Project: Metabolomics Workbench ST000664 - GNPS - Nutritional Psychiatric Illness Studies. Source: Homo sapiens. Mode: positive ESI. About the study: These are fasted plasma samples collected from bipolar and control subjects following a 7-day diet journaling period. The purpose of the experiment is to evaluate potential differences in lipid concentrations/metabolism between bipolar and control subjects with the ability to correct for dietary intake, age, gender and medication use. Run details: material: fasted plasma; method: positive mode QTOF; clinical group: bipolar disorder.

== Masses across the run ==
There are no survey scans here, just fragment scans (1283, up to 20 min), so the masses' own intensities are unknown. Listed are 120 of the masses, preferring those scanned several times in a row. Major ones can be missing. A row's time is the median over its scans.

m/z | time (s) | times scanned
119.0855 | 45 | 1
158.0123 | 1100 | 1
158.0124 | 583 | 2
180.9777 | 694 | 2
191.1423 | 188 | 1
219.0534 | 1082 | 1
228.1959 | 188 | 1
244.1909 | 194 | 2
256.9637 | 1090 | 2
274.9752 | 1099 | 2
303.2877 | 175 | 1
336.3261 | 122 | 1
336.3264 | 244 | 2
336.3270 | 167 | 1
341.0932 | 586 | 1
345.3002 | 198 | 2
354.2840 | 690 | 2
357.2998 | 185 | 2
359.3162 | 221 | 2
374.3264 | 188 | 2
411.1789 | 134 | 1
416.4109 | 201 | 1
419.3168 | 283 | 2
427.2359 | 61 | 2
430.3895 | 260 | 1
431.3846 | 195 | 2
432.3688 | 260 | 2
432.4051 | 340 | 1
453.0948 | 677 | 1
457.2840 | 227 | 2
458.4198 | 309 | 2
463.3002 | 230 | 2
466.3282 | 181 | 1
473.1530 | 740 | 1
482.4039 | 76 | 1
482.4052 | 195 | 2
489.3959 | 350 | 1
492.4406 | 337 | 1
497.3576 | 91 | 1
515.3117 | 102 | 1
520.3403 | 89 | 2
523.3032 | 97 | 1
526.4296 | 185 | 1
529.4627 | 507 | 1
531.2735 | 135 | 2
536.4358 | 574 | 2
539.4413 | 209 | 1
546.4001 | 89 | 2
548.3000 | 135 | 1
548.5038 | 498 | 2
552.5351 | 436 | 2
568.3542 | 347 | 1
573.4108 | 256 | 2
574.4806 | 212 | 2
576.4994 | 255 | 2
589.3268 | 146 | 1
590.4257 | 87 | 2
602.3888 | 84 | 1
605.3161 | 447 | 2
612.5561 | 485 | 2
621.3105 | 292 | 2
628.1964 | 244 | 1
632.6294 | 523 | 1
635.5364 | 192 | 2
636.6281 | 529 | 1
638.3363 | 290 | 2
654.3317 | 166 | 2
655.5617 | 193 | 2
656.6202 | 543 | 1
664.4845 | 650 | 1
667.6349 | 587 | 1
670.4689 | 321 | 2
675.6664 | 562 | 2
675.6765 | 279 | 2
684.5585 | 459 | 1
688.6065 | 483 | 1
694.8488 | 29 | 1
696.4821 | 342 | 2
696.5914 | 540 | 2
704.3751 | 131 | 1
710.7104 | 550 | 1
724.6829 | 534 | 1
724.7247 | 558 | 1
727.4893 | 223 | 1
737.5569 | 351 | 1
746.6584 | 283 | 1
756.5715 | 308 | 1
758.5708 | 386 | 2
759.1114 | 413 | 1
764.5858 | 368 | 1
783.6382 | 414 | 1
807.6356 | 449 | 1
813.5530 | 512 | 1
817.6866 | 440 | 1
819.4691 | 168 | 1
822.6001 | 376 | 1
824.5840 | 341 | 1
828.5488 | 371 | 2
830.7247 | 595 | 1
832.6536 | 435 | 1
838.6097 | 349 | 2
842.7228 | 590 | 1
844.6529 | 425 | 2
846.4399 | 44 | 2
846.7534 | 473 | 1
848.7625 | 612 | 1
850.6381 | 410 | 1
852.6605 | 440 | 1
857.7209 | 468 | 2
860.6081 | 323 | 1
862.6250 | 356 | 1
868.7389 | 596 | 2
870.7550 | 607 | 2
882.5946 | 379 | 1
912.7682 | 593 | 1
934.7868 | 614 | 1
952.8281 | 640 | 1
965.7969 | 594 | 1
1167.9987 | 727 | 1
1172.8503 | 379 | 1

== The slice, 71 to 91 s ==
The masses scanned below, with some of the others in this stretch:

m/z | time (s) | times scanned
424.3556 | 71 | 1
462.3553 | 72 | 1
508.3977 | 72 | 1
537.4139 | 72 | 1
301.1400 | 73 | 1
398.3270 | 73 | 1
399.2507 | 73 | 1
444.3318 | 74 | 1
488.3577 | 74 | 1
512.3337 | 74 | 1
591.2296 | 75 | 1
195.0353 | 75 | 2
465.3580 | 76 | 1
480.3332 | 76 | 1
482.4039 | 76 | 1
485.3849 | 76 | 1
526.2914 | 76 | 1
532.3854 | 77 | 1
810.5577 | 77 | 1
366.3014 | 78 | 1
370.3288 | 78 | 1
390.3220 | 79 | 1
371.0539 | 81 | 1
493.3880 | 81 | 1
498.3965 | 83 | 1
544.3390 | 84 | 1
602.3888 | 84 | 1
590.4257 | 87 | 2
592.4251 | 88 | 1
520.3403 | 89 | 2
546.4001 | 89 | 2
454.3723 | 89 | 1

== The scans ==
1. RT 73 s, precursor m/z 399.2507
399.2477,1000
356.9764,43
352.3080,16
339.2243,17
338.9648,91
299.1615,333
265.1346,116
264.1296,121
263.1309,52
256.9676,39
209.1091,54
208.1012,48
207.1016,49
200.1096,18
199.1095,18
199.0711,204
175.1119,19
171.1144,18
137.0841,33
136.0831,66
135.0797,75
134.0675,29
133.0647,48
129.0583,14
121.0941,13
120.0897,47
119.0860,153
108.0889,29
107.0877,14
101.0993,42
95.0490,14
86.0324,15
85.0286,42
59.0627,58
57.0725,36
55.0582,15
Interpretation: Fragments with one fitting formula: 119.0860 C9H11+, 85.0286 C4H5O2+.

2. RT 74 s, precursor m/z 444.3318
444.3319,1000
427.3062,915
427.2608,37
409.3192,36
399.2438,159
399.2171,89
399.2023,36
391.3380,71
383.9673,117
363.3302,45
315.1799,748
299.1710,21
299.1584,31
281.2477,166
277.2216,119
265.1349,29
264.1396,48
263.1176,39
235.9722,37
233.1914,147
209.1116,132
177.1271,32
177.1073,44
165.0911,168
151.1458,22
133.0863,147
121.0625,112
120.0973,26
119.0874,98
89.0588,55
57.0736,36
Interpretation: [M+NH4]+ of C24H42O6; best candidate, uncertain: CC(C)(C)CC(C)(C)c1ccc(OCCOCCOCCOCCOCCO)cc1. Likely class: Benzene and substituted derivatives. This scan alone may not settle the call.
Fragment ions: m/z 165.0911 C10H13O2+; m/z 233.1914 C16H25O+; m/z 281.2477 C18H33O2+ loss of C6H13NO4; m/z 315.1799 C16H27O6+ loss of C8H19N; m/z 427.3062 C24H43O6+ loss of NH3; m/z 444.3319 C24H46NO6+ precursor
Structure candidates for C24H42O6 [M+NH4]+, most likely first: 0.70 CC(C)(C)CC(C)(C)c1ccc(OCCOCCOCCOCCOCCO)cc1; 0.03 CCCCCC(C)(C)c1ccc(OCCOCCOCCOCCOCCO)cc1; 0.27 none of these

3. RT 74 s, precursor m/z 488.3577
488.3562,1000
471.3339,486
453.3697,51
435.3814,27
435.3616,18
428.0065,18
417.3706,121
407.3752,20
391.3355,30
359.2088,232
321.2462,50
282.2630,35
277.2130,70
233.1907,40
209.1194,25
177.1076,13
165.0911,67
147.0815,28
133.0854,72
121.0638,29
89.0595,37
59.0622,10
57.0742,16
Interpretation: Likely CC(C)(C)CC(C)(C)c1ccc(OCCOCCOCCOCCOCCOCCO)cc1 (C26H46O7, [M+NH4]+). Likely class: Benzene and substituted derivatives.
Fragment ions: m/z 147.0815 C10H11O+; m/z 165.0911 C10H13O2+; m/z 209.1194 C12H17O3+; m/z 233.1907 C16H25O+ from *CCOc1ccc(C(C)(C)CC(C)(C)C)cc1; m/z 359.2088 C18H31O7+ from *c1ccc(OCCOCCOCCOCCOCCOCCO)cc1; m/z 471.3339 C26H47O7+ loss of NH3; m/z 488.3562 C26H50NO7+ precursor
Structure candidates for C26H46O7 [M+NH4]+, most likely first: 0.76 CC(C)(C)CC(C)(C)c1ccc(OCCOCCOCCOCCOCCOCCO)cc1; 0.24 none of these

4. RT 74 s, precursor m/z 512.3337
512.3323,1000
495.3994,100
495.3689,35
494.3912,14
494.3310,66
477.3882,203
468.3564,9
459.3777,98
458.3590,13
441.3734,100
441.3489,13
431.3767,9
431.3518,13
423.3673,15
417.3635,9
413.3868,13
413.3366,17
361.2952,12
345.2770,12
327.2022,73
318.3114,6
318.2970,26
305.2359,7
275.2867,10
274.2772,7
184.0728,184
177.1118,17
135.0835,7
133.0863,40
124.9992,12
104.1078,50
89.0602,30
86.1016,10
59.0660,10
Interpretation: Ion formula C24H51NO8P+; adduct and structure open. This scan alone may not settle the call.

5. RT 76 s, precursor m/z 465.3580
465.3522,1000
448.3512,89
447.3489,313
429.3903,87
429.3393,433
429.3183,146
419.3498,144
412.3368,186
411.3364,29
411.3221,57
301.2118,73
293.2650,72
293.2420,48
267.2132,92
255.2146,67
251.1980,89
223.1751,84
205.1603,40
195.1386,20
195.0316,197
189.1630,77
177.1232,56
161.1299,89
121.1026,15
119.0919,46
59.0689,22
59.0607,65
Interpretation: Neutral losses: H2O to 447.3489, 2 H2O to 429.3393. Fragments with one fitting formula: 59.0607 C2H7N2+.

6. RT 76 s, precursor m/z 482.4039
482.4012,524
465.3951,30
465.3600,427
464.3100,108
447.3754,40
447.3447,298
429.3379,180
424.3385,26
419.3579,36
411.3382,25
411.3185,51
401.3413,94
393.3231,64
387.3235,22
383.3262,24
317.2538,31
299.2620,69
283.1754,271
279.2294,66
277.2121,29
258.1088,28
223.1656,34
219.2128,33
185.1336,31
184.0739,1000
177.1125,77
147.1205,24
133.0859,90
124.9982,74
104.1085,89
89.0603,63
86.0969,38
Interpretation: Fragments with one fitting formula: 104.1085 C5H14NO+, 89.0603 C4H9O2+.

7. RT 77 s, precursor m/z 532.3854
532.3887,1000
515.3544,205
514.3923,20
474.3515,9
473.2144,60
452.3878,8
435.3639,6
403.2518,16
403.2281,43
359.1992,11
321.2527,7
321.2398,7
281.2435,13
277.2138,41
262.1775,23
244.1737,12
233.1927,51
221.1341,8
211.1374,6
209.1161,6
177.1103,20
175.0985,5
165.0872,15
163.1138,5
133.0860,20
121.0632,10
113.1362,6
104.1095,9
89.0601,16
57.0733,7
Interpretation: Ion formula C28H54NO8+; adduct and structure open. This scan alone may not settle the call.

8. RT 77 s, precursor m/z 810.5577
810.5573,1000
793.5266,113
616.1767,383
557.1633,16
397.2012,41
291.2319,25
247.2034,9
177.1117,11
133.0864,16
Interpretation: Ion C41H80NO14+, likely [M+NH4]+ of C41H76O14; structure open.

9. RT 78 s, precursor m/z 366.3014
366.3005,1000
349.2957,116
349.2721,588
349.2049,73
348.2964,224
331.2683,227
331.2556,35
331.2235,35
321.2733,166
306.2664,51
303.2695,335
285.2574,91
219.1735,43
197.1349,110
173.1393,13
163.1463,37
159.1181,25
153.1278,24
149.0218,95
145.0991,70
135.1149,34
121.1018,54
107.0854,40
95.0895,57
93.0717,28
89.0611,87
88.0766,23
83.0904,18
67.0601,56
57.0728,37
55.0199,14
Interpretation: Ion formula C22H40NO3+; adduct and structure open.
Fragment ions: m/z 107.0854 C8H11+; m/z 121.1018 C9H13+; m/z 153.1278 C10H17O+; m/z 159.1181 C12H15+; m/z 219.1735 C15H23O+ loss of C7H17NO2; m/z 285.2574 C21H33+; m/z 303.2695 C21H35O+ loss of CH5NO2; m/z 349.2721 C22H37O3+ loss of NH3; m/z 366.3005 C22H40NO3+ precursor
Structure candidates for C22H36O3 [M+NH4]+, most likely first: 0.11 Anacardic acid, CCCCCCCCCCCCCCCc1cccc(O)c1C(=O)O; 0.89 none of these

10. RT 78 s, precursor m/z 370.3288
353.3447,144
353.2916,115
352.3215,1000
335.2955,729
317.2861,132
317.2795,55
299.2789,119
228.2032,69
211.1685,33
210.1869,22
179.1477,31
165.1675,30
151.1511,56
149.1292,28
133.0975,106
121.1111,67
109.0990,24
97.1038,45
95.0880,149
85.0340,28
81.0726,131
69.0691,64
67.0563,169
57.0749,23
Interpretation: Ion C22H44NO3+, likely [M+H]+ of C22H43NO3; structure open.
Fragment ions: m/z 69.0691 C5H9+; m/z 317.2861 C22H37O+ loss of 2 H2O + NH3; m/z 335.2955 C22H39O2+ loss of H2O + NH3; m/z 352.3215 C22H42NO2+ loss of H2O

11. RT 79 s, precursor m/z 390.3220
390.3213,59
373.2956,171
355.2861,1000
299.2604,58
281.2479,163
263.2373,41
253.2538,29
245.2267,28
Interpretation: Ion C21H44NO5+, likely [M+NH4]+ of C21H40O5; structure open. Likely class: Glycerolipids.
Fragment ions: m/z 263.2373 C18H31O+; m/z 281.2479 C18H33O2+; m/z 299.2604 C18H35O3+ loss of C3H9NO2; m/z 355.2861 C21H39O4+ loss of H2O + NH3; m/z 373.2956 C21H41O5+ loss of NH3; m/z 390.3213 C21H44NO5+ precursor

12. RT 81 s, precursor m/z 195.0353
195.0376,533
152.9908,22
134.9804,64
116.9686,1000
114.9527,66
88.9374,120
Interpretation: Reads as inorganic or metal-containing ion.

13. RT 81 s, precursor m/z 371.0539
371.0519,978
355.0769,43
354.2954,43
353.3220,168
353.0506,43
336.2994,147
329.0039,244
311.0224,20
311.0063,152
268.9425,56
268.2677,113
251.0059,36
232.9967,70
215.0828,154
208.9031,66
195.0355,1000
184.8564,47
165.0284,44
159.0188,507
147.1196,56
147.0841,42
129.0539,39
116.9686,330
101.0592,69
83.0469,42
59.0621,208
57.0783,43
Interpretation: Reads as metal adduct ion. This scan alone may not settle the call.

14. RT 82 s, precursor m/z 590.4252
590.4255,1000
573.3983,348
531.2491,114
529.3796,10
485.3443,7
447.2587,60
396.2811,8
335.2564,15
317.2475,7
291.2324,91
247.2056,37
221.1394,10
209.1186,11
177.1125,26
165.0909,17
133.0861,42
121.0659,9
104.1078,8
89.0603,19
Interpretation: Ion C31H60NO9+, likely [M+NH4]+ of C31H56O9; structure open. Likely class: Phenol ethers.
Fragment ions: m/z 165.0909 C10H13O2+; m/z 247.2056 C17H27O+; m/z 291.2324 C19H31O2+; m/z 447.2587 C22H39O9+ loss of C9H21N; m/z 573.3983 C31H57O9+ loss of NH3; m/z 590.4255 C31H60NO9+ precursor
Structure candidates for C31H56O9 [M+NH4]+, most likely first: 0.43 CCCCCCCCCc1ccc(OCCOCCOCCOCCOCCOCCOCCOCCO)cc1; 0.11 CCCCCCC(C)(C)c1ccc(OCCOCCOCCOCCOCCOCCOCCOCCO)cc1; 0.04 CCCCC(CCCC)c1ccc(OCCOCCOCCOCCOCCOCCOCCOCCO)cc1; 0.04 CCC(C)CCC(CC)c1ccc(OCCOCCOCCOCCOCCOCCOCCOCCO)cc1; 0.38 none of these

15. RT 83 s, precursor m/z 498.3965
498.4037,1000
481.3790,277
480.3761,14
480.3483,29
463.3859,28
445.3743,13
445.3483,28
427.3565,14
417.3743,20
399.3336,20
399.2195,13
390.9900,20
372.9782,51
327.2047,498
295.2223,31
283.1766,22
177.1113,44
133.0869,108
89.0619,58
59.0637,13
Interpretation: Ion C25H56NO8+, likely [M+NH4]+ of C25H52O8; structure open. Likely class: Organooxygen compounds.
Fragment ions: m/z 133.0869 C6H13O3+; m/z 177.1113 C8H17O4+; m/z 283.1766 C12H27O7+; m/z 327.2047 C14H31O8+ loss of C11H25N; m/z 481.3790 C25H53O8+ loss of NH3; m/z 498.4037 C25H56NO8+ precursor

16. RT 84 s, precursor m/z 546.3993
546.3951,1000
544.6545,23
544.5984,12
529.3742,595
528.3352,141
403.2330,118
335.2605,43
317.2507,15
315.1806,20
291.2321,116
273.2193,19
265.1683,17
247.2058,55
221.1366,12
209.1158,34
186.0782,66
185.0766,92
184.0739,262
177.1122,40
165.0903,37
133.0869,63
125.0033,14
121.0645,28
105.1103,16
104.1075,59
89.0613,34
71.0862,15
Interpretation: Neutral losses: NH3 to 529.3742. Fragments with one fitting formula: 104.1075 C5H14NO+, 89.0613 C4H9O2+.

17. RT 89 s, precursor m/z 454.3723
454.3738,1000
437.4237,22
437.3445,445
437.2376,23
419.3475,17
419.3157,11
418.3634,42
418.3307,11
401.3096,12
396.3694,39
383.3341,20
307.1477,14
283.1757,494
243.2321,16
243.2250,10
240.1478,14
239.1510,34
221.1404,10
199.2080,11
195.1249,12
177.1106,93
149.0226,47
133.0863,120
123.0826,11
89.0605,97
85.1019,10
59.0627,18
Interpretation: Ion formula probably C23H52NO7+. This scan alone may not settle the call.
Fragment ions: m/z 89.0605 C4H9O2+; m/z 133.0863 C6H13O3+; m/z 239.1510 C10H23O6+; m/z 283.1757 C12H27O7+ loss of C11H25N; m/z 454.3738 C23H52NO7+ precursor
Structure candidates for C23H48O7 [M+NH4]+, most likely first: 0.23 CCCCCCCCCCCOCCOCCOCCOCCOCCOCCO; 0.77 none of these

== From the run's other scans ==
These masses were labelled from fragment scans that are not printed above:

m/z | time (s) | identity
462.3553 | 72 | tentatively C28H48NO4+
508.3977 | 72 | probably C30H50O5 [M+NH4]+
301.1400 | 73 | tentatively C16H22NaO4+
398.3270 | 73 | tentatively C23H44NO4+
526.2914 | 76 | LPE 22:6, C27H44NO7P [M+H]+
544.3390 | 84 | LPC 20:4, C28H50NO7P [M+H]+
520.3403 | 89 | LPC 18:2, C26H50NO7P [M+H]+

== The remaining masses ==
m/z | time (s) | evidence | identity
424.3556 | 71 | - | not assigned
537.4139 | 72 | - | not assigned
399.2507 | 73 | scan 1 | not assigned
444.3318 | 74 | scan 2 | tentatively CC(C)(C)CC(C)(C)c1ccc(OCCOCCOCCOCCOCCO)cc1, C24H42O6 [M+NH4]+, usually a lab contaminant
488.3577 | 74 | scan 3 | likely CC(C)(C)CC(C)(C)c1ccc(OCCOCCOCCOCCOCCOCCO)cc1, C26H46O7 [M+NH4]+, usually a lab contaminant
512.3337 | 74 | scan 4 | probably C24H51NO8P+
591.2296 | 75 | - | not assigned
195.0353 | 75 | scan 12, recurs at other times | probably an inorganic or metal-containing ion (perhaps background, or a peak's tail)
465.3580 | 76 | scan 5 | not assigned
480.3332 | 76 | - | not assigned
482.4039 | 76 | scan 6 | not assigned
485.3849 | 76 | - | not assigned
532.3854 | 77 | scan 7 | probably C28H54NO8+
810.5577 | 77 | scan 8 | probably C41H76O14 [M+NH4]+
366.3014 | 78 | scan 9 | C22H40NO3+
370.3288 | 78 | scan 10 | probably C22H43NO3 [M+H]+
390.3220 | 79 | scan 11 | probably C21H40O5 [M+NH4]+
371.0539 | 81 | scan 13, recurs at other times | probably a metal adduct ion (perhaps background, or a peak's tail)
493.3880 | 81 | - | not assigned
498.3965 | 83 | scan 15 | probably C25H52O8 [M+NH4]+
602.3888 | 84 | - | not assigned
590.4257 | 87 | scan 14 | probably C31H56O9 [M+NH4]+, in a PEG-type series, so probably a contaminant
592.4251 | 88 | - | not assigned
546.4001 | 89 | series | likely an ethoxylated polymer, one of a series 44.026 Da apart in neutral mass
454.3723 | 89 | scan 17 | tentatively C23H52NO7+